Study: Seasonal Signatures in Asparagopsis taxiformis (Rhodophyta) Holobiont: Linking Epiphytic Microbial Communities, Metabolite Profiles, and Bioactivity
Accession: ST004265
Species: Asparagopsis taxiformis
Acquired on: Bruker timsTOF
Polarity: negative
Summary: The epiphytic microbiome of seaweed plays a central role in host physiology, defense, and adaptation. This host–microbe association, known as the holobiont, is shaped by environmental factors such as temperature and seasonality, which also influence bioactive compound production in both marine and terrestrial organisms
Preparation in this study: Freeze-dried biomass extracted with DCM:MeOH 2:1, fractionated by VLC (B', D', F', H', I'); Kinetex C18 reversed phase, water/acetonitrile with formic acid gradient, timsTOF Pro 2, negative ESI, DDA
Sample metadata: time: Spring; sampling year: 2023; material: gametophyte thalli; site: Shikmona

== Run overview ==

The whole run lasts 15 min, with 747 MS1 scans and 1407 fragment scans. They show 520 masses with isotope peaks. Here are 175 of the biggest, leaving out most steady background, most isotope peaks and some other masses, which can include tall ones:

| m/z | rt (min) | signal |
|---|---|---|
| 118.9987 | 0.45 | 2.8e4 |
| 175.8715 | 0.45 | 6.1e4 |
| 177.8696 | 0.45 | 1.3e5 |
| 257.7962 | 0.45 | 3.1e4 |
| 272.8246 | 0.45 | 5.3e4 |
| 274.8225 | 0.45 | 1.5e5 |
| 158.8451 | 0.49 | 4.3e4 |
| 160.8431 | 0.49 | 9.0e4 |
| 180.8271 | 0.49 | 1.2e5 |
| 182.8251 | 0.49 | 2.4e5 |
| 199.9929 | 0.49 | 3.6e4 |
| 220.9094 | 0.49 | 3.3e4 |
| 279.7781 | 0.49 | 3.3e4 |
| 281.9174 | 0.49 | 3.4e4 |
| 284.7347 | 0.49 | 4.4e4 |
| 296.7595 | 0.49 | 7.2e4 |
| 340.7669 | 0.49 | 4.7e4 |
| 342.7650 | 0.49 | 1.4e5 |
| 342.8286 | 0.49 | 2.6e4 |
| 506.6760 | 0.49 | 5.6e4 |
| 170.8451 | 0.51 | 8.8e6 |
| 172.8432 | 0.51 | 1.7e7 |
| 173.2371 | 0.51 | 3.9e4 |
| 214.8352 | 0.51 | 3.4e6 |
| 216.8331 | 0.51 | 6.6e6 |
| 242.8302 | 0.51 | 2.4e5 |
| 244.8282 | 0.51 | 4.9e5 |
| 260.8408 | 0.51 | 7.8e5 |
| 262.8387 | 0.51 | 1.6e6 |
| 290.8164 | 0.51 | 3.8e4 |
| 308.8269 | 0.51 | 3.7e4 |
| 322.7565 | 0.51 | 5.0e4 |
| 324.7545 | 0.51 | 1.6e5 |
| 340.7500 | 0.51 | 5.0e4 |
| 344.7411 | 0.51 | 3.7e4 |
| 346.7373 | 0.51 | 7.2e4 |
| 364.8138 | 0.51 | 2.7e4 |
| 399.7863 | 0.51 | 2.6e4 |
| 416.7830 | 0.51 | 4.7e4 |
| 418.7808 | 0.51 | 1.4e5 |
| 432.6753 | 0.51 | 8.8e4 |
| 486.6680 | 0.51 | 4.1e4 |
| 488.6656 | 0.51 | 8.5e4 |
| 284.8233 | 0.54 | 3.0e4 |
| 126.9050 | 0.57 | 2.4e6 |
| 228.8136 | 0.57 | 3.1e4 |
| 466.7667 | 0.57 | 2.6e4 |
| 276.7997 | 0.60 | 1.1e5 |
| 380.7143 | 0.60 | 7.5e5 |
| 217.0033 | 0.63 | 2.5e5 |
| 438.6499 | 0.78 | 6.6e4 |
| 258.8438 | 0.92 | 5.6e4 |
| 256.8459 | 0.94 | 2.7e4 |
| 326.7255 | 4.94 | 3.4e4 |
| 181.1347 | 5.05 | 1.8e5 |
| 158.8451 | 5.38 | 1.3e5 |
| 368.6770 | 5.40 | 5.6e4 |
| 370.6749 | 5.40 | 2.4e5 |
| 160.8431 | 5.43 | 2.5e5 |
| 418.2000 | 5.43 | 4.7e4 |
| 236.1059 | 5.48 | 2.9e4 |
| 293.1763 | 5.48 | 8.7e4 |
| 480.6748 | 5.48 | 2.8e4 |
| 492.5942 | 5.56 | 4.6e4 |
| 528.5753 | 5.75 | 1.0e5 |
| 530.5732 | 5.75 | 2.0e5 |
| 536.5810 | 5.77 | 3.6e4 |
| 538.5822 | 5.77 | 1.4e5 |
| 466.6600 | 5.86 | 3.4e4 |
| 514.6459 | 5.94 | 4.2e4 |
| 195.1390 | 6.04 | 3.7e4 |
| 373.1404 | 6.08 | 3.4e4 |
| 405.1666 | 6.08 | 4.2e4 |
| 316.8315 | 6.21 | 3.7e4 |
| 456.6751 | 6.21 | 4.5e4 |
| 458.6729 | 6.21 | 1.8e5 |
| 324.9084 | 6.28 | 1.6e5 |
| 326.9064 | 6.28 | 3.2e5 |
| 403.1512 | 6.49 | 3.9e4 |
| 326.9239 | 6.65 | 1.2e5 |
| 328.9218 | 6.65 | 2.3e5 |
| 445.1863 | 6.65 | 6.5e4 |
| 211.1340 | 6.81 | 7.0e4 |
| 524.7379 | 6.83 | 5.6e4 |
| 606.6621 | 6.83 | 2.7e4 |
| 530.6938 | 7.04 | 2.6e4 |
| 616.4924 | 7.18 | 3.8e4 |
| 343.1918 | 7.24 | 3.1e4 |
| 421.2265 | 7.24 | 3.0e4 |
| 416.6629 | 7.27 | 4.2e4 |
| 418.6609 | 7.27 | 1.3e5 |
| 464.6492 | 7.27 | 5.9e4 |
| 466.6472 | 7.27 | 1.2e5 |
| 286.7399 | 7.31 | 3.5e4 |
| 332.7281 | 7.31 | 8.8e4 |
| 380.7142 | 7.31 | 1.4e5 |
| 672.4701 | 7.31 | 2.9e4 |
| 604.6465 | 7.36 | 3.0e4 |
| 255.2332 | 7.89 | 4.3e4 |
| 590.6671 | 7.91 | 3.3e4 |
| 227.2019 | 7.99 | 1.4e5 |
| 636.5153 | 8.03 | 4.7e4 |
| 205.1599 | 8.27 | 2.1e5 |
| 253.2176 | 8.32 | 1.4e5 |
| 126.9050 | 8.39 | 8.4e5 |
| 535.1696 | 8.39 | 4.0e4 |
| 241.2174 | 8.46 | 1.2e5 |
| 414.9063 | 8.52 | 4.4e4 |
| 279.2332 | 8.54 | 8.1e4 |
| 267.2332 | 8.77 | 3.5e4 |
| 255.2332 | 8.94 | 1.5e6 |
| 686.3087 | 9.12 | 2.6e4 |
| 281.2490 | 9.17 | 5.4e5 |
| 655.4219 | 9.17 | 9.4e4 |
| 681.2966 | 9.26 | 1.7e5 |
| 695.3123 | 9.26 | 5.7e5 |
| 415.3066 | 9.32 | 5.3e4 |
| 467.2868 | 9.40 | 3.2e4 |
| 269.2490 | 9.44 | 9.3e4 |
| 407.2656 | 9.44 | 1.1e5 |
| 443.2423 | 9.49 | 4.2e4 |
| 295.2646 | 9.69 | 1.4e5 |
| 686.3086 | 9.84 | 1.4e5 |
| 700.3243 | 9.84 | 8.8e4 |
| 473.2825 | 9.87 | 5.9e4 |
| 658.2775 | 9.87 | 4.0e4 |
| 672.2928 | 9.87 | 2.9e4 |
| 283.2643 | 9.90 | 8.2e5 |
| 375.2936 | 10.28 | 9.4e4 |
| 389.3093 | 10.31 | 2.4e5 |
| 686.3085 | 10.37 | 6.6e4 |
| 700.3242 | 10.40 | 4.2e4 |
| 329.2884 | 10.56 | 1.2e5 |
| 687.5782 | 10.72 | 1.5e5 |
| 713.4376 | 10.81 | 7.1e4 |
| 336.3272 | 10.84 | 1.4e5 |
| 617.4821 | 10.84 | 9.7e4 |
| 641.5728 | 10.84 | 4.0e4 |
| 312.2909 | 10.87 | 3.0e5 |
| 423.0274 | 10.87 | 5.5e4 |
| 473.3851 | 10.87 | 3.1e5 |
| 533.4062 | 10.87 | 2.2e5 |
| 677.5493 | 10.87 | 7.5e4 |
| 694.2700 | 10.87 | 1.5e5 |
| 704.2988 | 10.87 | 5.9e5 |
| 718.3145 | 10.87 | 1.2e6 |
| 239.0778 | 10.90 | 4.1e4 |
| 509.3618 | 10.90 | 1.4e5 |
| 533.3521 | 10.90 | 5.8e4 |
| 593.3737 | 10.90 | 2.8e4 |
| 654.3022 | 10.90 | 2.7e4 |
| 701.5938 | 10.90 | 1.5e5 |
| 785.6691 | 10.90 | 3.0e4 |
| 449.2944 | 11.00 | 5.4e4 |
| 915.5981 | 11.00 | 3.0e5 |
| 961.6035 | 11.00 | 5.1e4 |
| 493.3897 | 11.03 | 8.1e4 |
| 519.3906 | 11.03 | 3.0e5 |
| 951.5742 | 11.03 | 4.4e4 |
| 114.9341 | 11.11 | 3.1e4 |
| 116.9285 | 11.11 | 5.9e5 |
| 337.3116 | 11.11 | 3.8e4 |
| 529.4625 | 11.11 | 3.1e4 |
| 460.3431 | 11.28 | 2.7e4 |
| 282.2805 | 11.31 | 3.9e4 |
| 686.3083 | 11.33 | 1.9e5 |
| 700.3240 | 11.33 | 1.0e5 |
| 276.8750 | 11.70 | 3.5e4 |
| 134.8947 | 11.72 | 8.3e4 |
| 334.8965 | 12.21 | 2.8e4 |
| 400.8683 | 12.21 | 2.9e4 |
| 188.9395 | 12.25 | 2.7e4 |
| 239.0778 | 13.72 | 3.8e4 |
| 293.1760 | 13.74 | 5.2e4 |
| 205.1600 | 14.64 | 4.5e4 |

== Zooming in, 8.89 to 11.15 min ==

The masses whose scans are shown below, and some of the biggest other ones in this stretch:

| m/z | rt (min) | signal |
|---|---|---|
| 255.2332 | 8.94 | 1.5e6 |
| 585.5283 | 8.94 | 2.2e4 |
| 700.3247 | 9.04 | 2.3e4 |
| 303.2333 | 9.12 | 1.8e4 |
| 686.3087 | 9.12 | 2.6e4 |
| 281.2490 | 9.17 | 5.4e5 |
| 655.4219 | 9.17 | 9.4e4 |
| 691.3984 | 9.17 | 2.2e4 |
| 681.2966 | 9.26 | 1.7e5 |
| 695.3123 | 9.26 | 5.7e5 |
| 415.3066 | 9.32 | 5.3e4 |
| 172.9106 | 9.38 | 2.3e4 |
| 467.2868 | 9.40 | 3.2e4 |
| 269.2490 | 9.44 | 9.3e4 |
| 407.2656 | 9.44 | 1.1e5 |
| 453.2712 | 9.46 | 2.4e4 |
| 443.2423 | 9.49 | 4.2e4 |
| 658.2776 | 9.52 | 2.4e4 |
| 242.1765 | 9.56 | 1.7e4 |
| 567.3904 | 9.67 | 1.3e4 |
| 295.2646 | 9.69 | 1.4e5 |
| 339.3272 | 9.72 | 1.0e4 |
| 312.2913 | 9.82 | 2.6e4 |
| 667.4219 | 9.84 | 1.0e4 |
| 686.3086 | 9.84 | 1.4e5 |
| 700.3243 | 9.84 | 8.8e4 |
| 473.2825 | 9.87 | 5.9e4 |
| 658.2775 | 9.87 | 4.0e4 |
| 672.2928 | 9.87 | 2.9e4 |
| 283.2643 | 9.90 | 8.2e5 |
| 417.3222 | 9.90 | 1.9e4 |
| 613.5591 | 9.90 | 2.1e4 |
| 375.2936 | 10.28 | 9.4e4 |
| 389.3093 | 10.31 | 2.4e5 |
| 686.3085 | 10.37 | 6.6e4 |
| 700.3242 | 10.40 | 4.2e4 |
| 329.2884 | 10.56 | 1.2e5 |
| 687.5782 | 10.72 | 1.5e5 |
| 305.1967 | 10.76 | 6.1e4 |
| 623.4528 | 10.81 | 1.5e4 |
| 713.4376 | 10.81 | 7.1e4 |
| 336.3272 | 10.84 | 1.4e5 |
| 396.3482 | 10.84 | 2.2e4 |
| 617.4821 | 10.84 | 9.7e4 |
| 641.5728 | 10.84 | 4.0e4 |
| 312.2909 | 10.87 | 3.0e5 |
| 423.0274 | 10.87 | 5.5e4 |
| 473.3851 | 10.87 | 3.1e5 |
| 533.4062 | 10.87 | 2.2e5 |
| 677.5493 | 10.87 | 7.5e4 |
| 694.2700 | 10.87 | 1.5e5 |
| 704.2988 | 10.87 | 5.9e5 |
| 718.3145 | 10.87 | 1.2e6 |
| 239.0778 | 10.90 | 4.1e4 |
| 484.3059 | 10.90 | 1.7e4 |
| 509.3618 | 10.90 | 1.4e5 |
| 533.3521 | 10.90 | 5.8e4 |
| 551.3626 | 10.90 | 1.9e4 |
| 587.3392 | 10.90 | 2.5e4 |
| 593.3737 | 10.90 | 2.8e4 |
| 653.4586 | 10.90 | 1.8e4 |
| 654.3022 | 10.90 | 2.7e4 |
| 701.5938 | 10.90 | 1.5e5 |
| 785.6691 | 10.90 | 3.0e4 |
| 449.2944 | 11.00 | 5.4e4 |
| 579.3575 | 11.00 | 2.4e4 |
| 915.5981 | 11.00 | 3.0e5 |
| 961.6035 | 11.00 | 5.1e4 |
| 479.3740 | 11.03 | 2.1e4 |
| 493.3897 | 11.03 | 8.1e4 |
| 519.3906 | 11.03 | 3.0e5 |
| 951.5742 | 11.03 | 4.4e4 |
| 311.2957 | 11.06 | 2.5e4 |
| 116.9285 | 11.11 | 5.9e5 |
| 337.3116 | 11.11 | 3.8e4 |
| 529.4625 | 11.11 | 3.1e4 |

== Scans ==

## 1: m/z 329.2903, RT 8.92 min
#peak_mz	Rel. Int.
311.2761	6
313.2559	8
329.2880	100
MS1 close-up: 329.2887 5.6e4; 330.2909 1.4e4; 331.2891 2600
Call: Tentative composition C20H41OS-. A better scan would help confirm this.

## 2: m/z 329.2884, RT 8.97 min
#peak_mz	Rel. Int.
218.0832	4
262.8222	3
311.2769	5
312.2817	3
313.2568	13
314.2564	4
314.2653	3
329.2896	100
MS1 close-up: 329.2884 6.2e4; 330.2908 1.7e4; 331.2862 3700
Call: Tentative composition C20H41OS-. A better scan would help confirm this. Estimated probability 0.79.
Peak assignments:
311.2769 C20H39S- loss of H2O
313.2568 C19H37OS- loss of CH4
329.2896 C20H41OS- precursor

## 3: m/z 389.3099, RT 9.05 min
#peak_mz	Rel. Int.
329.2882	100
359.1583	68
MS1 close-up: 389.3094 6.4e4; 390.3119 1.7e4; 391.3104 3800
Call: Tentative composition C22H45O3S-. This ion alone may not settle the call. Estimated probability 0.66.
Peak assignments:
329.2882 C20H41OS- loss of C2H4O2

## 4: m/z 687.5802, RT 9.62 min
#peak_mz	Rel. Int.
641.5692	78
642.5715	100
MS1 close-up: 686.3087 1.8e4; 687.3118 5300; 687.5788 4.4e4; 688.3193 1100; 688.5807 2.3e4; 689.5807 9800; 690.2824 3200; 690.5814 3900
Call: Likely inorganic or metal-containing ion. Estimated probability 0.80.

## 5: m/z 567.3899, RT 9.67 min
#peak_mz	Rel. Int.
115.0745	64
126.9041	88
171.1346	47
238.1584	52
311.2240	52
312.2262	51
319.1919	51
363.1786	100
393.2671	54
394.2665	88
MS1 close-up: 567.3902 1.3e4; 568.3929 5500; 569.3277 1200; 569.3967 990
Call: Tentative composition C32H55O8-. A better scan would help confirm this. Much of the strong signal is not assigned to this ion.

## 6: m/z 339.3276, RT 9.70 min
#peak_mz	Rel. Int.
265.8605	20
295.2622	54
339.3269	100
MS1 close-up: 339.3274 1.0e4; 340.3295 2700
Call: Composition C22H43O2-; not identified further. A better scan would help confirm this.

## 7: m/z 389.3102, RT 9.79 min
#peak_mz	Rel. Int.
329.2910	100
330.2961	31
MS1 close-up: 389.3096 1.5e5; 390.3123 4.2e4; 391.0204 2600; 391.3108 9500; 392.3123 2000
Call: Tentative composition C22H45O3S-. This ion alone may not settle the call.

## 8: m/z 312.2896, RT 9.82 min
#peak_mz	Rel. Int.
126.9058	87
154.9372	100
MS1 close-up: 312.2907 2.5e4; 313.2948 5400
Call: Tentative composition C19H38NO2-. A better scan would help confirm this. Much of the strong signal is not assigned to this ion.

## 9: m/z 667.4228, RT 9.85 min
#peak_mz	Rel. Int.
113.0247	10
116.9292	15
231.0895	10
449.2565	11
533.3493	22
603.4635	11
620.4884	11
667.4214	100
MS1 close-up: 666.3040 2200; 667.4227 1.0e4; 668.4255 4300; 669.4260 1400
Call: Tentative composition C40H59O8-.

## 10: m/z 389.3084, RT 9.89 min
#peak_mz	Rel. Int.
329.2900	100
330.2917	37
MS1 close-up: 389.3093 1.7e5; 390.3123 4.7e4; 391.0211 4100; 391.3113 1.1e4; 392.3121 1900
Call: Composition C25H41O3-; not identified further. A better scan would help confirm this. Much of the strong signal is not assigned to this ion.

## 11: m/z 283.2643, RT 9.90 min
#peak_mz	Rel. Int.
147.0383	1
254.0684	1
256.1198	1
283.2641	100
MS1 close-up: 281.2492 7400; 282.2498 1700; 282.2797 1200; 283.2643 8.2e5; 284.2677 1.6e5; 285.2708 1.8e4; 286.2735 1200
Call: Composition C18H35O2-; not identified further.

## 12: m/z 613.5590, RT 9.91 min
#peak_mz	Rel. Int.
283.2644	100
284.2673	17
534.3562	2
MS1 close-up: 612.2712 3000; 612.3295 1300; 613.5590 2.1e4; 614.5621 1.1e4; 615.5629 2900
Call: Tentative formulas, best first: C41H73O3-, score 0.30. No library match.

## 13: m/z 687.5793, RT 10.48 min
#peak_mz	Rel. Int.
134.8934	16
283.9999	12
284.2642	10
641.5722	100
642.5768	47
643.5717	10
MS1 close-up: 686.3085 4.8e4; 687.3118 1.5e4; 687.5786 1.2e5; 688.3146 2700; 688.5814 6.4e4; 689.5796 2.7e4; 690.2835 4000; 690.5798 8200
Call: Likely inorganic or metal-containing ion. Estimated probability 0.80.

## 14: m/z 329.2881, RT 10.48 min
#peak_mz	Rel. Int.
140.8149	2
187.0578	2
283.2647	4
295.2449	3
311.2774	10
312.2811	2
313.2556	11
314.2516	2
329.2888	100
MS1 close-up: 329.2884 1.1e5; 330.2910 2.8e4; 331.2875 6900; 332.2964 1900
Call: Tentative composition C20H41OS-. A better scan would help confirm this.

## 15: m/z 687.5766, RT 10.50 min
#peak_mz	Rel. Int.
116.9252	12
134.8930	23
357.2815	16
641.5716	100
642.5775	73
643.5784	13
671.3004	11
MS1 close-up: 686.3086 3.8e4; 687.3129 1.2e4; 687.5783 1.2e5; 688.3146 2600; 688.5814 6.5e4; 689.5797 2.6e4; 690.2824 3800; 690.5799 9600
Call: Likely inorganic or metal-containing ion. Estimated probability 0.80.

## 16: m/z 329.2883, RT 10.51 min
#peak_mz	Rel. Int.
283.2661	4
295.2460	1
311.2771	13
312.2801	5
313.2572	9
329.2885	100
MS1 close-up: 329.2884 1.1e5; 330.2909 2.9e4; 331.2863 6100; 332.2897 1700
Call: Tentative composition C20H41OS-. A better scan would help confirm this. Estimated probability 0.70.
Peak assignments:
295.2460 C19H35S-
311.2771 C20H39S- loss of H2O
313.2572 C19H37OS- loss of CH4
329.2885 C20H41OS- precursor

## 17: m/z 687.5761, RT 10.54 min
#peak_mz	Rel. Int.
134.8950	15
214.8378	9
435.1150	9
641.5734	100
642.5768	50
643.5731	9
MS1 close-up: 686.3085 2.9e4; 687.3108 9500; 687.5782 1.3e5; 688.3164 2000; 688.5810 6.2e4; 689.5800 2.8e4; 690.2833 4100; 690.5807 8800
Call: Likely inorganic or metal-containing ion. Estimated probability 0.80.

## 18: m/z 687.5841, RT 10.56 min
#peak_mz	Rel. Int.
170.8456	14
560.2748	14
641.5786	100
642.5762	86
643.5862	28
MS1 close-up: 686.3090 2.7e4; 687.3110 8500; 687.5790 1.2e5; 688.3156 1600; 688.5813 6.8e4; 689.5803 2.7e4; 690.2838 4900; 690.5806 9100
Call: Likely inorganic or metal-containing ion. Estimated probability 0.80.

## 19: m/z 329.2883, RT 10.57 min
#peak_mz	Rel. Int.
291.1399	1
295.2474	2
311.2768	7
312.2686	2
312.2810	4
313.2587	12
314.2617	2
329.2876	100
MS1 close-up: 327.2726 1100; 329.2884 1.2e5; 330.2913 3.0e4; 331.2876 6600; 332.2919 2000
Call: Tentative composition C19H38NO3-. What was isolated is the M+1 isotope of that ion.

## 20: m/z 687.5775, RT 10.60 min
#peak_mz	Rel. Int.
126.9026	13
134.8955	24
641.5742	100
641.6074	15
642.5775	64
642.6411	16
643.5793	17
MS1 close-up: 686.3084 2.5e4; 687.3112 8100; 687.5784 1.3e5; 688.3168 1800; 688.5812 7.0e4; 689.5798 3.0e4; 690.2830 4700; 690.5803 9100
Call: Likely inorganic or metal-containing ion. Estimated probability 0.80.

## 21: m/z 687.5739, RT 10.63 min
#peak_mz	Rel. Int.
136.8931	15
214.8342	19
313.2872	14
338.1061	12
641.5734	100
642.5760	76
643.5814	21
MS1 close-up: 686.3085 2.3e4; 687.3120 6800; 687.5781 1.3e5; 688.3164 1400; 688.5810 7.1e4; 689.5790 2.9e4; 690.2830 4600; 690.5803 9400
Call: Likely inorganic or metal-containing ion. Estimated probability 0.80.

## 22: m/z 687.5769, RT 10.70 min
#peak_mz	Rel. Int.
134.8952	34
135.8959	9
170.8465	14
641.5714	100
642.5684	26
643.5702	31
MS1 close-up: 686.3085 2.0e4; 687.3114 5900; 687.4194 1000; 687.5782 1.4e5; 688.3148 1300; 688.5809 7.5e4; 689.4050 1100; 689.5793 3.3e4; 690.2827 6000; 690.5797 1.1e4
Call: Likely inorganic or metal-containing ion. Estimated probability 0.80.

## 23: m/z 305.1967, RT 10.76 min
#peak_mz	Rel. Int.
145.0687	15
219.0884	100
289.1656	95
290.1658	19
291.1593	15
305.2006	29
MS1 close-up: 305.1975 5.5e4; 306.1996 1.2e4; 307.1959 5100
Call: Tentative composition C15H29O6-. A better scan would help confirm this. Estimated probability 0.79.
Peak assignments:
219.0884 C9H15O6- loss of C6H14
289.1656 C14H25O6- loss of CH4
305.2006 C15H29O6- precursor

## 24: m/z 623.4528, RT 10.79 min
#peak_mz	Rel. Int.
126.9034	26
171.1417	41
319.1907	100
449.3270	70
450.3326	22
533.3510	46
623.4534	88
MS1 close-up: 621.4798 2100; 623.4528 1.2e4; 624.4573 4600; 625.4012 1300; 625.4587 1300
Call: Tentative composition C36H63O8-. A better scan would help confirm this. Estimated probability 0.80.
Peak assignments:
319.1907 C19H27O4-
449.3270 C27H45O5-
623.4534 C36H63O8- precursor

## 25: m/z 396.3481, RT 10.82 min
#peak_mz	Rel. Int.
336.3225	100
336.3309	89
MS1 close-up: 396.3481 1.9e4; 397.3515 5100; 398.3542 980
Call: Tentative composition C24H46NO3-. Much of the strong signal is not assigned to this ion.

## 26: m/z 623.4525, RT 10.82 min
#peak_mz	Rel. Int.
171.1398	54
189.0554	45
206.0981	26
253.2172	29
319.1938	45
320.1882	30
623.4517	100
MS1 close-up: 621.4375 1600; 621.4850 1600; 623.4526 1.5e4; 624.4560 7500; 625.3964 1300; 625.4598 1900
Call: Tentative composition C36H63O8-. Estimated probability 0.50.
Peak assignments:
171.1398 C10H19O2-
189.0554 C11H9O3-
253.2172 C16H29O2-
623.4517 C36H63O8- precursor

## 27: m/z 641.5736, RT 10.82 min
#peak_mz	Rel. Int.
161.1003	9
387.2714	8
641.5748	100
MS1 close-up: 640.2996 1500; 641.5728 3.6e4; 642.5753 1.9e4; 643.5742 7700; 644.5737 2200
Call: Tentative composition C39H77O6-. A better scan would help confirm this.

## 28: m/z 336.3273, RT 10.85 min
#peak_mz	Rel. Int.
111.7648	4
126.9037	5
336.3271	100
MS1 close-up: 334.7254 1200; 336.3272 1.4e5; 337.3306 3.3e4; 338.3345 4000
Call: Tentative composition C22H42NO-. This ion alone may not settle the call.

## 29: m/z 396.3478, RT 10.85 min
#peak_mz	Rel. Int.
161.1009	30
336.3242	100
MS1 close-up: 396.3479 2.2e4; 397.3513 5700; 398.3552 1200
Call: Composition C24H46NO3-; not identified further. A better scan would help confirm this.

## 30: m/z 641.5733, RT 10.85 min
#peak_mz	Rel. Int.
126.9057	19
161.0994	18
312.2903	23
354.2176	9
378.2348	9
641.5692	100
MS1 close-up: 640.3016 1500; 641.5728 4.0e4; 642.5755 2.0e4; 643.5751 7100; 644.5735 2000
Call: Tentative composition C39H77O6-. A better scan would help confirm this.

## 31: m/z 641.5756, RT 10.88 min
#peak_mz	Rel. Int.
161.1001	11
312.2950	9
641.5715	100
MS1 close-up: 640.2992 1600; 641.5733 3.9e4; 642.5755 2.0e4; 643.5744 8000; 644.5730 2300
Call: Tentative composition C39H77O6-. A better scan would help confirm this.

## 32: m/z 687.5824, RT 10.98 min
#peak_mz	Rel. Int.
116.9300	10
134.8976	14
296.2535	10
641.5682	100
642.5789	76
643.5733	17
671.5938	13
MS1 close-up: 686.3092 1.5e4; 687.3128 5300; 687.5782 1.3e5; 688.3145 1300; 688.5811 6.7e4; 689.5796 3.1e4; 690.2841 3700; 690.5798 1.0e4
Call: Likely inorganic or metal-containing ion. Estimated probability 0.80.

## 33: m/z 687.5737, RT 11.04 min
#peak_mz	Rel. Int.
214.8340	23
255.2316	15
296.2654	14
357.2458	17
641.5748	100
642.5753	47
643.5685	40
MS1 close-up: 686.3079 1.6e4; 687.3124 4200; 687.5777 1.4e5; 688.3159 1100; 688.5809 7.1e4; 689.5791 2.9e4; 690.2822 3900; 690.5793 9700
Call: Likely inorganic or metal-containing ion. Estimated probability 0.80.

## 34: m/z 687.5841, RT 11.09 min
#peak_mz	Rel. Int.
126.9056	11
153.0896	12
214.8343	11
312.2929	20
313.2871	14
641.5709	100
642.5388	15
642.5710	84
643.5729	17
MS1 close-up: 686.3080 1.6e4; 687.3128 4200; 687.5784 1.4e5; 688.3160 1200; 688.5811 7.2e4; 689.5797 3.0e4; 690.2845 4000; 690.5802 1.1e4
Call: Likely inorganic or metal-containing ion. Estimated probability 0.80.

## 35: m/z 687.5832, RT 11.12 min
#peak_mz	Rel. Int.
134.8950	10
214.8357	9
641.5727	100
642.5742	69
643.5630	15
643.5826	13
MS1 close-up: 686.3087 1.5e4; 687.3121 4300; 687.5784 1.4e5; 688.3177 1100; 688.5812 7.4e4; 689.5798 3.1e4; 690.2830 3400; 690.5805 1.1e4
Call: Likely inorganic or metal-containing ion. Estimated probability 0.80.

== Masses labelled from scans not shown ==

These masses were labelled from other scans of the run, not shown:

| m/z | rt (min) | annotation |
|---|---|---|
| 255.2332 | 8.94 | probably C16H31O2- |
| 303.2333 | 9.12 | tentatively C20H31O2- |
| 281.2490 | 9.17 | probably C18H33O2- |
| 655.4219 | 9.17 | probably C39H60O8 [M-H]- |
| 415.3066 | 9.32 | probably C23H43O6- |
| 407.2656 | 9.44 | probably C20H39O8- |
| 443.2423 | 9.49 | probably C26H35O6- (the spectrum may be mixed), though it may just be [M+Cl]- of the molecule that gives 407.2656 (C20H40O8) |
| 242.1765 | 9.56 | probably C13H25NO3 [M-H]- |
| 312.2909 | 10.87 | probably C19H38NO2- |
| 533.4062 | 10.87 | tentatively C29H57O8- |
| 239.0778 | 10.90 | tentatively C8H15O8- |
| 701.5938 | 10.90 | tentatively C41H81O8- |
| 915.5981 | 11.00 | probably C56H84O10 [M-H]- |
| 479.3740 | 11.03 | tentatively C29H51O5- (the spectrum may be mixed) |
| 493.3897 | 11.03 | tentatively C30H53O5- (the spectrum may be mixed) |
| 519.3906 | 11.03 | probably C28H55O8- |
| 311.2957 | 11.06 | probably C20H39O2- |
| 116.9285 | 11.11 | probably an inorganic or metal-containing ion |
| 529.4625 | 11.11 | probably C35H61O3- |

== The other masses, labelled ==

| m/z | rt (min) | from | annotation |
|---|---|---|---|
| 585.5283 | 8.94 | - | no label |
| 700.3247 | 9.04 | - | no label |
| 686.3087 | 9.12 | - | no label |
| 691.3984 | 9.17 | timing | probably [M+Cl]- of the molecule that gives 655.4219 (C39H60O8) |
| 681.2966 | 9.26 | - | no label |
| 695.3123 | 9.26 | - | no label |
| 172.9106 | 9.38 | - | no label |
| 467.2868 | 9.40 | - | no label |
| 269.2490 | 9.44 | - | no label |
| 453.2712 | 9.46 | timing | probably [M+HCOO]- of the molecule that gives 407.2656 (C20H40O8) |
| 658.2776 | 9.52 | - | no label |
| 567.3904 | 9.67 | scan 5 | tentatively C32H55O8- (the spectrum may be mixed) |
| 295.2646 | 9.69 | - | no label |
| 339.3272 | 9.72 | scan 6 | probably C22H43O2- |
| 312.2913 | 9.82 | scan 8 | tentatively C19H38NO2- (the spectrum may be mixed) |
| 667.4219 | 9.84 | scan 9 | tentatively C40H59O8- |
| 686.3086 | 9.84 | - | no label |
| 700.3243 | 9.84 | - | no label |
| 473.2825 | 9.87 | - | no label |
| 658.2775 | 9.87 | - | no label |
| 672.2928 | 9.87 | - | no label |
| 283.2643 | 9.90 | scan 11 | probably C18H35O2- |
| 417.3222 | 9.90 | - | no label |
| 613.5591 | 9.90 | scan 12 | no label |
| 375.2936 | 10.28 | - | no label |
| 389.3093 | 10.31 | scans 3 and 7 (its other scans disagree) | tentatively C22H45O3S- |
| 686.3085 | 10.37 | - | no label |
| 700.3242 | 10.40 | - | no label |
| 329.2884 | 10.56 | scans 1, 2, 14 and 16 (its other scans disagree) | tentatively C20H41OS- |
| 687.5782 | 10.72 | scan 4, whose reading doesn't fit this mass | no label |
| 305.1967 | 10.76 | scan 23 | tentatively C15H29O6- |
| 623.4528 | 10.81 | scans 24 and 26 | tentatively C36H63O8- |
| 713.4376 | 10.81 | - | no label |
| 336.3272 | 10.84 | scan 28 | tentatively C22H42NO- |
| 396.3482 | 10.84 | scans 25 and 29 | tentatively C24H46NO3- (the spectrum may be mixed) |
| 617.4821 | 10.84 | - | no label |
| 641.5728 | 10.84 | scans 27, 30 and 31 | tentatively C39H77O6- |
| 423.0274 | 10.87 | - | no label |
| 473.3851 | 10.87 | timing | probably [M-H]- of the molecule that gives 533.4062 (tentatively C27H54O6) |
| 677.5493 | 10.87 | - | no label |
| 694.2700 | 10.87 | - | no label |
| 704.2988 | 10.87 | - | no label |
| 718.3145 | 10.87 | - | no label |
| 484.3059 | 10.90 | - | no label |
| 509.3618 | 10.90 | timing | probably [M+Cl]- of the molecule that gives 533.4062 (tentatively C27H54O6) |
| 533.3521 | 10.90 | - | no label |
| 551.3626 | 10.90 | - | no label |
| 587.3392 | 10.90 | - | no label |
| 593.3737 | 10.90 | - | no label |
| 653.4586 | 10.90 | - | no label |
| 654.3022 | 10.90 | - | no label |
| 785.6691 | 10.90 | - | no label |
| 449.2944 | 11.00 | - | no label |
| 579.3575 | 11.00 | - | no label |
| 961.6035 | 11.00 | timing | probably [M+HCOO]- of the molecule that gives 915.5981 (C56H84O10) |
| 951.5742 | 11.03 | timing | probably [M+Cl]- of the molecule that gives 915.5981 (C56H84O10) |
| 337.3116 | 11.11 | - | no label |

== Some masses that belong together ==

- At 9.17 min, 2 masses probably come from one molecule, C39H60O8: 655.4219 [M-H]- and 691.3984 [M+Cl]-.
- At 9.44 min, 2 masses probably come from one molecule, C20H40O8: 407.2656 [M-H]- and 453.2712 [M+HCOO]-.
- At 10.87 min, 3 masses probably come from one molecule, C27H54O6: 533.4062 [M+CH3COO]-, 473.3851 [M-H]- and 509.3618 [M+Cl]-.
- At 11.00 min, 3 masses probably come from one molecule, C56H84O10: 915.5981 [M-H]-, 961.6035 [M+HCOO]- and 951.5742 [M+Cl]-.